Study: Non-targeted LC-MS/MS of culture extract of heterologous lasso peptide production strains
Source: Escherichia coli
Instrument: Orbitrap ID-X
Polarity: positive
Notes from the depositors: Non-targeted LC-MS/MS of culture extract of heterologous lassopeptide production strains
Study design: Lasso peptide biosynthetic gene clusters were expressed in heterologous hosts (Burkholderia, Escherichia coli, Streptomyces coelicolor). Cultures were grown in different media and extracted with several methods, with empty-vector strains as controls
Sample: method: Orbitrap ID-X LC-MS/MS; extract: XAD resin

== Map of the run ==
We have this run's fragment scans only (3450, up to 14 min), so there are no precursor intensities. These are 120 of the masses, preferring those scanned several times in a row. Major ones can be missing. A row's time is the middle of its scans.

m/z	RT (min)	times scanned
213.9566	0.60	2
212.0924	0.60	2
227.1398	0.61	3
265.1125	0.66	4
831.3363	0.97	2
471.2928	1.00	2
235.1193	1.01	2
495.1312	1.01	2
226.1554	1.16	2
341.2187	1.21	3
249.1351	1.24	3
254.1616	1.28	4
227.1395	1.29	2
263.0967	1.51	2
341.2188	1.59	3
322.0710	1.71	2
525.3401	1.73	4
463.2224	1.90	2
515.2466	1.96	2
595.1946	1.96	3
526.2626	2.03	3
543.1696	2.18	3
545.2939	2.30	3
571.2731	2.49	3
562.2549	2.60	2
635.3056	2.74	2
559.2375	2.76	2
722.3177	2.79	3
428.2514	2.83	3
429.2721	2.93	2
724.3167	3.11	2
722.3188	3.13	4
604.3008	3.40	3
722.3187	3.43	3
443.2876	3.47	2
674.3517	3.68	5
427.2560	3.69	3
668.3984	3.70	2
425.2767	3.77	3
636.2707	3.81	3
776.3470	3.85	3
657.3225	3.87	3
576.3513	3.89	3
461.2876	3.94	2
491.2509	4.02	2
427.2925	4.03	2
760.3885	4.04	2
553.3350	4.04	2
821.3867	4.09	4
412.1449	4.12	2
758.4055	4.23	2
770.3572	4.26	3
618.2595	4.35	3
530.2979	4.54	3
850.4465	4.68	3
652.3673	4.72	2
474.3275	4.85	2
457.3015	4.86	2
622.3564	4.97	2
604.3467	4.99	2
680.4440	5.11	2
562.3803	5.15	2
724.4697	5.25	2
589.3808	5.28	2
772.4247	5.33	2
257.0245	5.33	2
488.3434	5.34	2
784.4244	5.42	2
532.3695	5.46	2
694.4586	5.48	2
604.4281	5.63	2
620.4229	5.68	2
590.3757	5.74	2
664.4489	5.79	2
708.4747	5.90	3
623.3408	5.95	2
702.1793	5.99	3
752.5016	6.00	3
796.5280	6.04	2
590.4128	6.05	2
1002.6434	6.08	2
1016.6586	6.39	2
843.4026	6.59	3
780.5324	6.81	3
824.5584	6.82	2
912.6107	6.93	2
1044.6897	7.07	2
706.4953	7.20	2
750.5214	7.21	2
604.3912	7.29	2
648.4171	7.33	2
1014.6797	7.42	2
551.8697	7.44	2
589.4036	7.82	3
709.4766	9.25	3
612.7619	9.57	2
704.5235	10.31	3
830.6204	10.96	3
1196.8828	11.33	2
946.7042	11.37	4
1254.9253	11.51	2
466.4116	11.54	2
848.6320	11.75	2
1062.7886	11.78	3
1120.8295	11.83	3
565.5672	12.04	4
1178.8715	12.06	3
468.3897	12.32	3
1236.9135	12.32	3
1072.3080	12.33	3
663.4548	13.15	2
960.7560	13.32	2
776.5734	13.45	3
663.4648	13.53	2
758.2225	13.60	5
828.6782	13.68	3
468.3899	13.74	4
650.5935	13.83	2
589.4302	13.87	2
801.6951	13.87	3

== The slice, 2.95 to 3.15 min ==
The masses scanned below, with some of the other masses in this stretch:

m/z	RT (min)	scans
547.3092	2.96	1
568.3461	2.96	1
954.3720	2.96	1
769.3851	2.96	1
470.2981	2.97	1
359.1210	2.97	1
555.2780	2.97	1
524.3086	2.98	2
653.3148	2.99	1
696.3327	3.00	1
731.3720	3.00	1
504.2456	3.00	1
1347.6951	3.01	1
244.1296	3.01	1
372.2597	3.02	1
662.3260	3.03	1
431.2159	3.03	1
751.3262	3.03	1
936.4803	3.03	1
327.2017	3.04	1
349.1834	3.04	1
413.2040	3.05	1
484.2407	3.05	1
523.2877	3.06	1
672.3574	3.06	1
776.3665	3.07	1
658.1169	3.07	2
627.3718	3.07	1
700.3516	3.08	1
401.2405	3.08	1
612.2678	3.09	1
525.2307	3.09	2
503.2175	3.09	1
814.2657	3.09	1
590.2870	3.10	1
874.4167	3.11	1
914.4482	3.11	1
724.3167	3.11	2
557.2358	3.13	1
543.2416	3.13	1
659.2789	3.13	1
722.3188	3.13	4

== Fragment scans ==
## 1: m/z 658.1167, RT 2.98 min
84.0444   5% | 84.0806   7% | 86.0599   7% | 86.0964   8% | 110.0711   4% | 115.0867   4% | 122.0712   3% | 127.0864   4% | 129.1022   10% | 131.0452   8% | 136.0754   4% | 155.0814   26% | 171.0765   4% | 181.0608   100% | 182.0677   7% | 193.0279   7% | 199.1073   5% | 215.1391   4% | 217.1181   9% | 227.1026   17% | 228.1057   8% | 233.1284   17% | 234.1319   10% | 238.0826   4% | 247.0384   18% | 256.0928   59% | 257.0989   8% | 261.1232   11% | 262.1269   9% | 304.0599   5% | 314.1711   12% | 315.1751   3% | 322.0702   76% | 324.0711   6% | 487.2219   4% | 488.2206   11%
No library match. Formula: undetermined. Fragments with one fitting formula: 155.0814 C7H11N2O2+, 129.1022 C6H13N2O+, 86.0964 C5H12N+, 86.0599 C4H8NO+, 84.0806 C5H10N+, 84.0444 C4H6NO+.

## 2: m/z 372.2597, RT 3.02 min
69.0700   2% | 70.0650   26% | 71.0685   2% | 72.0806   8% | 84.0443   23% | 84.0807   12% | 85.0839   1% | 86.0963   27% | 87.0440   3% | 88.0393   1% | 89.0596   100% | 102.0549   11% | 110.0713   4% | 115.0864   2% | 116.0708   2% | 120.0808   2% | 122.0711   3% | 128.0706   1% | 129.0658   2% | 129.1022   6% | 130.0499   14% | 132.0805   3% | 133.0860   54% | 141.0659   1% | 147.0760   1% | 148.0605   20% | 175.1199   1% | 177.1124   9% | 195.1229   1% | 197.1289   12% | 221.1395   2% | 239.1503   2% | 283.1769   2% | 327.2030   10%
Tentative composition C16H38NO8+. Estimated probability 0.83. Class: Organooxygen compounds.
Peak assignments:
  89.0596: C4H9O2+
  177.1124: C8H17O4+
  327.2030: C14H31O8+ loss of C2H7N

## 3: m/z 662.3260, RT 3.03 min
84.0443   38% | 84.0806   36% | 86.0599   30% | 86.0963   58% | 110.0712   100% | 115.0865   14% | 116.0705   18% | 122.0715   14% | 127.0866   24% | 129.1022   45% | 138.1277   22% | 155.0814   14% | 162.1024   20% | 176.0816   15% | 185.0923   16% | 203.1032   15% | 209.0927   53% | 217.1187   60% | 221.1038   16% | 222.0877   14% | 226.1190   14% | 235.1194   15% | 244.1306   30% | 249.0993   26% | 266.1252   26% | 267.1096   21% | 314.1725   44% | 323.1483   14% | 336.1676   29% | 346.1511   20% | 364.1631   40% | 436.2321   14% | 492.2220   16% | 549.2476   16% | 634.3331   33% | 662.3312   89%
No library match. Formula: undetermined. Fragments with one fitting formula: 162.1024 C9H12N3+, 155.0814 C7H11N2O2+, 138.1277 C9H16N+, 129.1022 C6H13N2O+, 127.0866 C6H11N2O+, 122.0715 C6H8N3+, 116.0705 C5H10NO2+, 115.0865 C5H11N2O+, 110.0712 C5H8N3+, 86.0963 C5H12N+, 86.0599 C4H8NO+, 84.0806 C5H10N+, 84.0443 C4H6NO+. Possible markers: 110.0712 (histidine immonium), 86.0963 (leucine or isoleucine immonium), 84.0806 (lysine or pipecolate immonium).

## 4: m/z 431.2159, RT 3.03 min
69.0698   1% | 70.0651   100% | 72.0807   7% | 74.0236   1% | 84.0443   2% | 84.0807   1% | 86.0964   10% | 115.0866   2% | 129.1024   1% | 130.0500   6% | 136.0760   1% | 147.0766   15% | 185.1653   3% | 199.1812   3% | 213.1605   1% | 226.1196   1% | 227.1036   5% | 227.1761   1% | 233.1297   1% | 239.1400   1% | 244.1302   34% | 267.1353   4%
Tentative composition C18H31N4O8+. Another ion of the same compound would help confirm this. Estimated probability 0.58.
Peak assignments:
  70.0651: C4H8N+
  72.0807: C4H10N+
  86.0964: C5H12N+
  130.0500: C5H8NO3+
  147.0766: C5H11N2O3+
  227.1036: C10H15N2O4+
  244.1302: C10H18N3O4+
  267.1353: C13H19N2O4+

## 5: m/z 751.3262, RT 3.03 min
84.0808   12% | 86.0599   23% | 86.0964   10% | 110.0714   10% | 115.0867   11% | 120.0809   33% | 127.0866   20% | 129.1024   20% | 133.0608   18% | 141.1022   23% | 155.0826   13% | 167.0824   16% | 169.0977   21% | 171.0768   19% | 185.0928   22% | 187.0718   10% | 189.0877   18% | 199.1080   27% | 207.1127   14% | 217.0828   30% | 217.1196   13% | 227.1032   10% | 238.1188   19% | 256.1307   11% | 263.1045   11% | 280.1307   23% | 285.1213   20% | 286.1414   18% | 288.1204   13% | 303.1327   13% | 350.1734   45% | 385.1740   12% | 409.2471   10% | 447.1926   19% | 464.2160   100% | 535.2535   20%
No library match. Formula: undetermined. Fragments with one fitting formula: 171.0768 C7H11N2O3+, 169.0977 C8H13N2O2+, 141.1022 C7H13N2O+, 129.1024 C6H13N2O+, 127.0866 C6H11N2O+, 120.0809 C8H10N+, 115.0867 C5H11N2O+, 110.0714 C5H8N3+, 86.0964 C5H12N+, 86.0599 C4H8NO+, 84.0808 C5H10N+. Possible markers: 120.0809 (phenylalanine immonium).

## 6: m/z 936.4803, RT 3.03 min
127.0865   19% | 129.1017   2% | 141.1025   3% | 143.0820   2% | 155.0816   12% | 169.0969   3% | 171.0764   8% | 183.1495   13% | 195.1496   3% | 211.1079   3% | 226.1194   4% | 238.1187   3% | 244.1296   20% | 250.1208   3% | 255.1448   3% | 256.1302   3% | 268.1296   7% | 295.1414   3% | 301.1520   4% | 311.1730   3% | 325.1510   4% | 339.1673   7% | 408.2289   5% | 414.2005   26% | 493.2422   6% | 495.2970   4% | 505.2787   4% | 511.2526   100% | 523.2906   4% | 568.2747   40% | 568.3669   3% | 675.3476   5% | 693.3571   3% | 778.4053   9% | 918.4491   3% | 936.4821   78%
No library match. Formula: undetermined. Fragments with one fitting formula: 171.0764 C7H11N2O3+, 155.0816 C7H11N2O2+, 127.0865 C6H11N2O+.

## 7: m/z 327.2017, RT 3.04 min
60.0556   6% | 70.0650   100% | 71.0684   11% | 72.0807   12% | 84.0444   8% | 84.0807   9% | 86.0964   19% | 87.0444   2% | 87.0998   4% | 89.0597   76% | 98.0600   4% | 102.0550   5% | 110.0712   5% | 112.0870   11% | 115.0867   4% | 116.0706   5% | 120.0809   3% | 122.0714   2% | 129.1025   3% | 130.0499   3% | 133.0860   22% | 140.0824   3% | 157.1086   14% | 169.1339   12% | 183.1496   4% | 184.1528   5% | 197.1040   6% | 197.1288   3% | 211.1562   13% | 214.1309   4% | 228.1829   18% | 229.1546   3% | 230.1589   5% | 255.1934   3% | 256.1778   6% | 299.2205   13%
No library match. Formula: undetermined. Fragments with one fitting formula: 169.1339 C9H17N2O+, 157.1086 C6H13N4O+, 116.0706 C5H10NO2+, 112.0870 C5H10N3+, 102.0550 C4H8NO2+, 89.0597 C4H9O2+, 86.0964 C5H12N+, 84.0807 C5H10N+, 84.0444 C4H6NO+, 72.0807 C4H10N+, 70.0650 C4H8N+. Possible markers: 89.0597 (polyethylene glycol unit), 86.0964 (leucine or isoleucine immonium), 70.0650 (proline immonium).

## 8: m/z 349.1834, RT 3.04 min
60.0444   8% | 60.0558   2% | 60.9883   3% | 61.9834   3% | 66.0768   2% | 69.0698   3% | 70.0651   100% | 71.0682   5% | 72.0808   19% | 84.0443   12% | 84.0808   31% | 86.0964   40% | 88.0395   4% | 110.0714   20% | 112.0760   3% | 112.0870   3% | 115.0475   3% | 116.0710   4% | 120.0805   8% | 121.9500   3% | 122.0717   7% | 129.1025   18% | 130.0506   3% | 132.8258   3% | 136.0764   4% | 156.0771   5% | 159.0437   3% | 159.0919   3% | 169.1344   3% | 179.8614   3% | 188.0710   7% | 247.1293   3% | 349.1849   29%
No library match. Tentative formulas, best first: C12H25N6O6+, score 0.27. Fragments with one fitting formula: 129.1025 C6H13N2O+, 120.0805 C8H10N+, 110.0714 C5H8N3+, 86.0964 C5H12N+, 84.0808 C5H10N+, 84.0443 C4H6NO+, 72.0808 C4H10N+, 70.0651 C4H8N+, 60.0444 C2H6NO+. Possible markers: 110.0714 (histidine immonium), 86.0964 (leucine or isoleucine immonium), 84.0808 (lysine or pipecolate immonium).

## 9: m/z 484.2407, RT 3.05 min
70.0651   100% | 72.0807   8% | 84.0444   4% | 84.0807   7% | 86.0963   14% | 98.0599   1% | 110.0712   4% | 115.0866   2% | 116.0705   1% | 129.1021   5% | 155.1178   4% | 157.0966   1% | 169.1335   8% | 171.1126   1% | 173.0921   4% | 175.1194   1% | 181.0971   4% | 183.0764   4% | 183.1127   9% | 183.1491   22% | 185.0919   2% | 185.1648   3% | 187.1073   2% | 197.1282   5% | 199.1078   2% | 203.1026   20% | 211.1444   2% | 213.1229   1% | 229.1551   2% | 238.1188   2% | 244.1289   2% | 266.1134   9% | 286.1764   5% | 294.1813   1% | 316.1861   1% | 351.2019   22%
C21H34N5O8+; most likely C21H33N5O8 as [M+H]+. No structure assigned. Estimated probability 0.84. Class: Polypeptides.
Peak assignments:
  70.0651: C4H8N+
  72.0807: C4H10N+
  84.0807: C5H10N+
  86.0963: C5H12N+
  129.1021: C6H13N2O+
  169.1335: C9H17N2O+
  183.1127: C9H15N2O2+
  183.1491: C10H19N2O+
  197.1282: C10H17N2O2+
  203.1026: C8H15N2O4+
  266.1134: C12H16N3O4+
  286.1764: C13H24N3O4+

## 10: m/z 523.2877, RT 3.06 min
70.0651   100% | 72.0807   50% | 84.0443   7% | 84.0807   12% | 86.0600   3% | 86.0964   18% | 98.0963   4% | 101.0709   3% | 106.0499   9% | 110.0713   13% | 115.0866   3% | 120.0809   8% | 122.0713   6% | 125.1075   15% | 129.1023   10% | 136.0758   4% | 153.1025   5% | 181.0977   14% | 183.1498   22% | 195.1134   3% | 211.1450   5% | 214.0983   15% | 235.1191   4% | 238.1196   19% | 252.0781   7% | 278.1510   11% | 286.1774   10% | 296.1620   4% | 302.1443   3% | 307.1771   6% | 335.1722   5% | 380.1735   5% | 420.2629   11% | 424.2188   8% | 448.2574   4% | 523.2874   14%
Tentative composition C24H39N6O7+. Another ion of the same compound would help confirm this. Estimated probability 0.55.
Peak assignments:
  70.0651: C4H8N+
  72.0807: C4H10N+
  84.0443: C4H6NO+
  84.0807: C5H10N+
  86.0964: C5H12N+
  98.0963: C6H12N+
  106.0499: C3H8NO3+
  110.0713: C5H8N3+
  120.0809: C8H10N+
  122.0713: C6H8N3+
  125.1075: C7H13N2+
  129.1023: C6H13N2O+
  153.1025: C8H13N2O+
  181.0977: C9H13N2O2+
  183.1498: C10H19N2O+
  211.1450: C11H19N2O2+
  214.0983: C12H12N3O+
  235.1191: C11H15N4O2+
  238.1196: C11H16N3O3+
  278.1510: C14H20N3O3+
  307.1771: C15H23N4O3+
  335.1722: C16H23N4O4+
  424.2188: C19H30N5O6+ loss of C5H9NO
  523.2874: precursor

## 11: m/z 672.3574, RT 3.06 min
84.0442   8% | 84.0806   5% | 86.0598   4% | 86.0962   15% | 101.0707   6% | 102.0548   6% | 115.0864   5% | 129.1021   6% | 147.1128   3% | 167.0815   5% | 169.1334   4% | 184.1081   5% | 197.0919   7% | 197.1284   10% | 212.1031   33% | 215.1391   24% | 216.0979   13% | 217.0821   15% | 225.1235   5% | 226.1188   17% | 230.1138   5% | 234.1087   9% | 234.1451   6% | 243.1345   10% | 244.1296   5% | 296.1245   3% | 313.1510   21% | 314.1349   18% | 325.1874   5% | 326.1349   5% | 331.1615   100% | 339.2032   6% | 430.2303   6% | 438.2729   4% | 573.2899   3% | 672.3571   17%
Tentative composition C29H50N7O11+. Estimated probability 0.56.
Peak assignments:
  84.0442: C4H6NO+
  84.0806: C5H10N+
  86.0962: C5H12N+
  101.0707: C4H9N2O+
  102.0548: C4H8NO2+
  115.0864: C5H11N2O+
  129.1021: C6H13N2O+
  167.0815: C8H11N2O2+
  169.1334: C9H17N2O+
  184.1081: C8H14N3O2+
  197.0919: C9H13N2O3+
  197.1284: C10H17N2O2+
  212.1031: C9H14N3O3+
  215.1391: C10H19N2O3+
  216.0979: C8H14N3O4+
  217.0821: C8H13N2O5+
  225.1235: C11H17N2O3+
  226.1188: C10H16N3O3+
  230.1138: C9H16N3O4+
  234.1087: C8H16N3O5+
  234.1451: C9H20N3O4+
  313.1510: C13H21N4O5+
  325.1874: C15H25N4O4+
  339.2032: C16H27N4O4+
  672.3571: precursor

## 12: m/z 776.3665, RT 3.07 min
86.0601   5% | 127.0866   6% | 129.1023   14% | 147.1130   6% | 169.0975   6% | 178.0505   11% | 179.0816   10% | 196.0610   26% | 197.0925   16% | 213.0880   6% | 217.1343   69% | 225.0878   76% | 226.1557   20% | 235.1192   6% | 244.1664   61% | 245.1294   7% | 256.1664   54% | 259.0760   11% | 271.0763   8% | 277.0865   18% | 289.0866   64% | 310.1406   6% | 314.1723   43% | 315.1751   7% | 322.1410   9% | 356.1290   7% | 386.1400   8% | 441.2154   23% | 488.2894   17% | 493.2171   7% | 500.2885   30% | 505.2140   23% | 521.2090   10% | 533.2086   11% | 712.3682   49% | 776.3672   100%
Tentative composition C36H54N7O10S+. Estimated probability 0.57.
Chance of each structure for C36H53N7O10S [M+H]+:
  phakellistatin 14, CCC(C)C1NC(=O)C(C)NC(=O)C(CC[S+](C)[O-])NC(=O)C(C)NC(=O)C(CC(=O)OC)NC(=O)C(Cc2ccccc2)NC(=O)C2CCCN2C1=O (20%)
  not listed (80%)
Peak assignments:
  86.0601: C4H8NO+
  127.0866: C6H11N2O+
  129.1023: C6H13N2O+
  147.1130: C6H15N2O2+
  169.0975: C8H13N2O2+
  179.0816: C9H11N2O2+
  197.0925: C9H13N2O3+
  217.1343: C13H17N2O+
  226.1557: C11H20N3O2+
  235.1192: C11H15N4O2+
  244.1664: C11H22N3O3+
  245.1294: C14H17N2O2+
  256.1664: C12H22N3O3+
  776.3672: precursor

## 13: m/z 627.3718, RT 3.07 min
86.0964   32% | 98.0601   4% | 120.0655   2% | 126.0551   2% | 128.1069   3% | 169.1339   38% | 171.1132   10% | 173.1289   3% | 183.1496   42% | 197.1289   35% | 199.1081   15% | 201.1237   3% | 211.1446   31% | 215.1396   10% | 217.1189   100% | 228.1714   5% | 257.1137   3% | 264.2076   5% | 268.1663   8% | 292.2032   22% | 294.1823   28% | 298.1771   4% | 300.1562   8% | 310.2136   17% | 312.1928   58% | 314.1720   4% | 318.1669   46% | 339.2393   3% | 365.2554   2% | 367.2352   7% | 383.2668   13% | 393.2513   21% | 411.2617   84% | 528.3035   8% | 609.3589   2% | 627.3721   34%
Tentatively CCC(C)C(NC(=O)C1CCCN1C(=O)C(N)C(C)C)C(=O)NC(C(=O)N1CCCC1C(=O)NC(C(=O)O)C(C)O)C(C)O or a related isomer (C29H50N6O9, [M+H]+). Estimated probability 0.52.
Chance of each structure for C29H50N6O9 [M+H]+:
  CCC(C)C(NC(=O)C1CCCN1C(=O)C(N)C(C)C)C(=O)NC(C(=O)N1CCCC1C(=O)NC(C(=O)O)C(C)O)C(C)O (38%)
  CC(C)CC(NC(=O)C1CCCN1C(=O)C(N)C(C)C)C(=O)NC(C(=O)N1CCCC1C(=O)NC(C(=O)O)C(C)O)C(C)O (in silico) (4%)
  not listed (58%)
Peak assignments:
  86.0964: C5H12N+
  169.1339: C9H17N2O+
  171.1132: C8H15N2O2+
  183.1496: C10H19N2O+
  197.1289: C10H17N2O2+
  199.1081: C9H15N2O3+
  211.1446: C11H19N2O2+
  215.1396: C10H19N2O3+
  228.1714: C11H22N3O2+
  264.2076: C15H26N3O+
  268.1663: C13H22N3O3+
  294.1823: C15H24N3O3+
  300.1562: C13H22N3O5+
  310.2136: C16H28N3O3+
  312.1928: C15H26N3O4+
  318.1669: C13H24N3O6+
  367.2352: C18H31N4O4+
  528.3035: C24H42N5O8+ loss of C5H9NO
  627.3721: precursor

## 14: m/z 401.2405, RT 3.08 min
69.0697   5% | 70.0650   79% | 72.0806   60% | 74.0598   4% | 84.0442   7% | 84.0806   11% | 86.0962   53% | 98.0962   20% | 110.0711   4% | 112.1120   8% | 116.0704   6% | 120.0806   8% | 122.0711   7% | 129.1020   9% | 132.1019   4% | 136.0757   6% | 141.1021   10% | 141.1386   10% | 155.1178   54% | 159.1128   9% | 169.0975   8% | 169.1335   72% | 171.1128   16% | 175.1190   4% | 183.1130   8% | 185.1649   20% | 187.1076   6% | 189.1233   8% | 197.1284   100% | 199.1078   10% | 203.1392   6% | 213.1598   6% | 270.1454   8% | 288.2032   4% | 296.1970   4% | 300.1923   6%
C18H33N4O6+; most likely C18H32N4O6 as [M+H]+. No structure assigned. Estimated probability 0.82.
Peak assignments:
  69.0697: C5H9+
  70.0650: C4H8N+
  72.0806: C4H10N+
  74.0598: C3H8NO+
  84.0442: C4H6NO+
  84.0806: C5H10N+
  86.0962: C5H12N+
  98.0962: C6H12N+
  110.0711: C5H8N3+
  112.1120: C7H14N+
  116.0704: C5H10NO2+
  120.0806: C8H10N+
  122.0711: C6H8N3+
  129.1020: C6H13N2O+
  132.1019: C6H14NO2+
  136.0757: C8H10NO+
  141.1021: C7H13N2O+
  141.1386: C8H17N2+
  155.1178: C8H15N2O+
  159.1128: C7H15N2O2+
  169.0975: C8H13N2O2+
  169.1335: C9H17N2O+
  171.1128: C8H15N2O2+
  175.1190: C6H15N4O2+
  183.1130: C9H15N2O2+
  185.1649: C10H21N2O+
  187.1076: C8H15N2O3+
  189.1233: C8H17N2O3+
  197.1284: C10H17N2O2+
  199.1078: C9H15N2O3+
  203.1392: C9H19N2O3+
  213.1598: C11H21N2O2+
  270.1454: C12H20N3O4+
  296.1970: C15H26N3O3+
  300.1923: C14H26N3O4+

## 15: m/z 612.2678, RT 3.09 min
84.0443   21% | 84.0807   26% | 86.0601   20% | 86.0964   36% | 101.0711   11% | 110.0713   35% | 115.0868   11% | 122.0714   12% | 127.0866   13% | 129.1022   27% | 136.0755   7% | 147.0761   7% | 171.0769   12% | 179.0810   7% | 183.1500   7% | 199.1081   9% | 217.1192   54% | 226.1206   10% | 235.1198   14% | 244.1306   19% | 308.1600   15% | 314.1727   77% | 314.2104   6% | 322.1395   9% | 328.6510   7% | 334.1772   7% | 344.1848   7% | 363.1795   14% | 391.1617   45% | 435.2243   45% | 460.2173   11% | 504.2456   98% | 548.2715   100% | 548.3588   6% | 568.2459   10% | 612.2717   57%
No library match. Formula: undetermined. Fragments with one fitting formula: 171.0769 C7H11N2O3+, 147.0761 C5H11N2O3+, 129.1022 C6H13N2O+, 127.0866 C6H11N2O+, 122.0714 C6H8N3+, 115.0868 C5H11N2O+, 110.0713 C5H8N3+, 101.0711 C4H9N2O+, 86.0964 C5H12N+, 86.0601 C4H8NO+, 84.0807 C5H10N+, 84.0443 C4H6NO+. Possible markers: 110.0713 (histidine immonium), 86.0964 (leucine or isoleucine immonium), 84.0807 (lysine or pipecolate immonium).

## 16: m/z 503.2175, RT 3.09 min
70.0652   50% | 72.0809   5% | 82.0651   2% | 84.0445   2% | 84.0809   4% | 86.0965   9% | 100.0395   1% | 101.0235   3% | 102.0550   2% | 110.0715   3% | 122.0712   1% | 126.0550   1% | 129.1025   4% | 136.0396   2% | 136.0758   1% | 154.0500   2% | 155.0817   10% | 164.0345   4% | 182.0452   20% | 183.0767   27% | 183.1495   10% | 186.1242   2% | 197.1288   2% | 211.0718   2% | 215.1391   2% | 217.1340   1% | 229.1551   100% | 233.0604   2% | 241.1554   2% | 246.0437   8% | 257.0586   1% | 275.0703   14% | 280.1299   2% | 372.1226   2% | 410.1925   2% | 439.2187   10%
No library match. Tentative formulas, best first: C29H31N2O6+, score 0.44. Fragments with one fitting formula: 155.0817 C7H11N2O2+, 86.0965 C5H12N+, 72.0809 C4H10N+, 70.0652 C4H8N+. Possible markers: 70.0652 (proline immonium).

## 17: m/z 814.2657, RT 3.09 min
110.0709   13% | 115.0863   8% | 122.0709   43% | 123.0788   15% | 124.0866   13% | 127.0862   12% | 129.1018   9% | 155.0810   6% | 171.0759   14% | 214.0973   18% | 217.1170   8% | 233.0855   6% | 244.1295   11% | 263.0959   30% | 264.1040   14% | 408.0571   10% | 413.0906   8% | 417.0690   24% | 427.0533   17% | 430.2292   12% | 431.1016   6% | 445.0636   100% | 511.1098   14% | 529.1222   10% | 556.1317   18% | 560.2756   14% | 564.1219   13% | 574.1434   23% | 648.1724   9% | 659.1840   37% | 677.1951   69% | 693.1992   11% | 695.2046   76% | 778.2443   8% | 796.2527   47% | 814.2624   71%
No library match. Formula: undetermined. Neutral losses: H2O to 796.2527. Fragments with one fitting formula: 171.0759 C7H11N2O3+, 124.0866 C6H10N3+, 122.0709 C6H8N3+, 115.0863 C5H11N2O+, 110.0709 C5H8N3+.

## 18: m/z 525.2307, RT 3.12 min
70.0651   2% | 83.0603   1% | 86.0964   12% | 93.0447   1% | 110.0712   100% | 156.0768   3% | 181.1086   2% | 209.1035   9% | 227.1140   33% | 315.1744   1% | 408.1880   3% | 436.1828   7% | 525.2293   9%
C22H33N6O9+; most likely C22H32N6O9 as [M+H]+. No structure assigned. Estimated probability 0.76.
Peak assignments:
  86.0964: C5H12N+
  110.0712: C5H8N3+
  209.1035: C9H13N4O2+
  227.1140: C9H15N4O3+
  436.1828: C19H26N5O7+ loss of C3H7NO2
  525.2293: precursor

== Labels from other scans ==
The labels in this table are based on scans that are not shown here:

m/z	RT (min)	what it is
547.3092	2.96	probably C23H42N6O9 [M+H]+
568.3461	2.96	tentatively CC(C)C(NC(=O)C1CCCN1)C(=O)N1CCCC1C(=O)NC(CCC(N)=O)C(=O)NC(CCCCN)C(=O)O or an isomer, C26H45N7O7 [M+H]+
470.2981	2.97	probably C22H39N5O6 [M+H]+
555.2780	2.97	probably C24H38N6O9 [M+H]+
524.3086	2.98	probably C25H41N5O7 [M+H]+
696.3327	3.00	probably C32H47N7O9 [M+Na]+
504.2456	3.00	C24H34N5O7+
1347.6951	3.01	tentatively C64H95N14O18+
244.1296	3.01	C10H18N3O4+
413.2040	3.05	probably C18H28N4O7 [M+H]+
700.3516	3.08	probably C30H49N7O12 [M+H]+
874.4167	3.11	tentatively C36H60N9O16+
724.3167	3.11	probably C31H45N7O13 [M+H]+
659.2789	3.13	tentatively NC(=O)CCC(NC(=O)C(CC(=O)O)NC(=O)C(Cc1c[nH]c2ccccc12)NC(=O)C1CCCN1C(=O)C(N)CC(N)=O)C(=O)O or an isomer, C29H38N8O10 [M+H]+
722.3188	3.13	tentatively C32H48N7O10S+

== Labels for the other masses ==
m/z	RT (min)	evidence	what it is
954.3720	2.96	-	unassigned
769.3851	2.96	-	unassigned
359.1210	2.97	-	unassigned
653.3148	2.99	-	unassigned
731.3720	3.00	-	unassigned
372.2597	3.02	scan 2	tentatively C16H38NO8+
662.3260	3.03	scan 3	unassigned
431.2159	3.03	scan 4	tentatively C18H31N4O8+
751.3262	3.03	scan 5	unassigned
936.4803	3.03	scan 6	unassigned
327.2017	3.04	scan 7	unassigned
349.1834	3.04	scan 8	unassigned
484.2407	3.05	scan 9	probably C21H33N5O8 [M+H]+
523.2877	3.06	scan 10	tentatively C24H39N6O7+
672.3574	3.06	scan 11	tentatively C29H50N7O11+
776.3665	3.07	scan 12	tentatively C36H54N7O10S+
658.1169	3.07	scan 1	unassigned
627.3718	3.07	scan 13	tentatively CCC(C)C(NC(=O)C1CCCN1C(=O)C(N)C(C)C)C(=O)NC(C(=O)N1CCCC1C(=O)NC(C(=O)O)C(C)O)C(C)O or an isomer, C29H50N6O9 [M+H]+
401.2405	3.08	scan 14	probably C18H32N4O6 [M+H]+
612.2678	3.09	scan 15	unassigned
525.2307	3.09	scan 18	probably C22H32N6O9 [M+H]+
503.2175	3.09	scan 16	unassigned
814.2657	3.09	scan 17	unassigned
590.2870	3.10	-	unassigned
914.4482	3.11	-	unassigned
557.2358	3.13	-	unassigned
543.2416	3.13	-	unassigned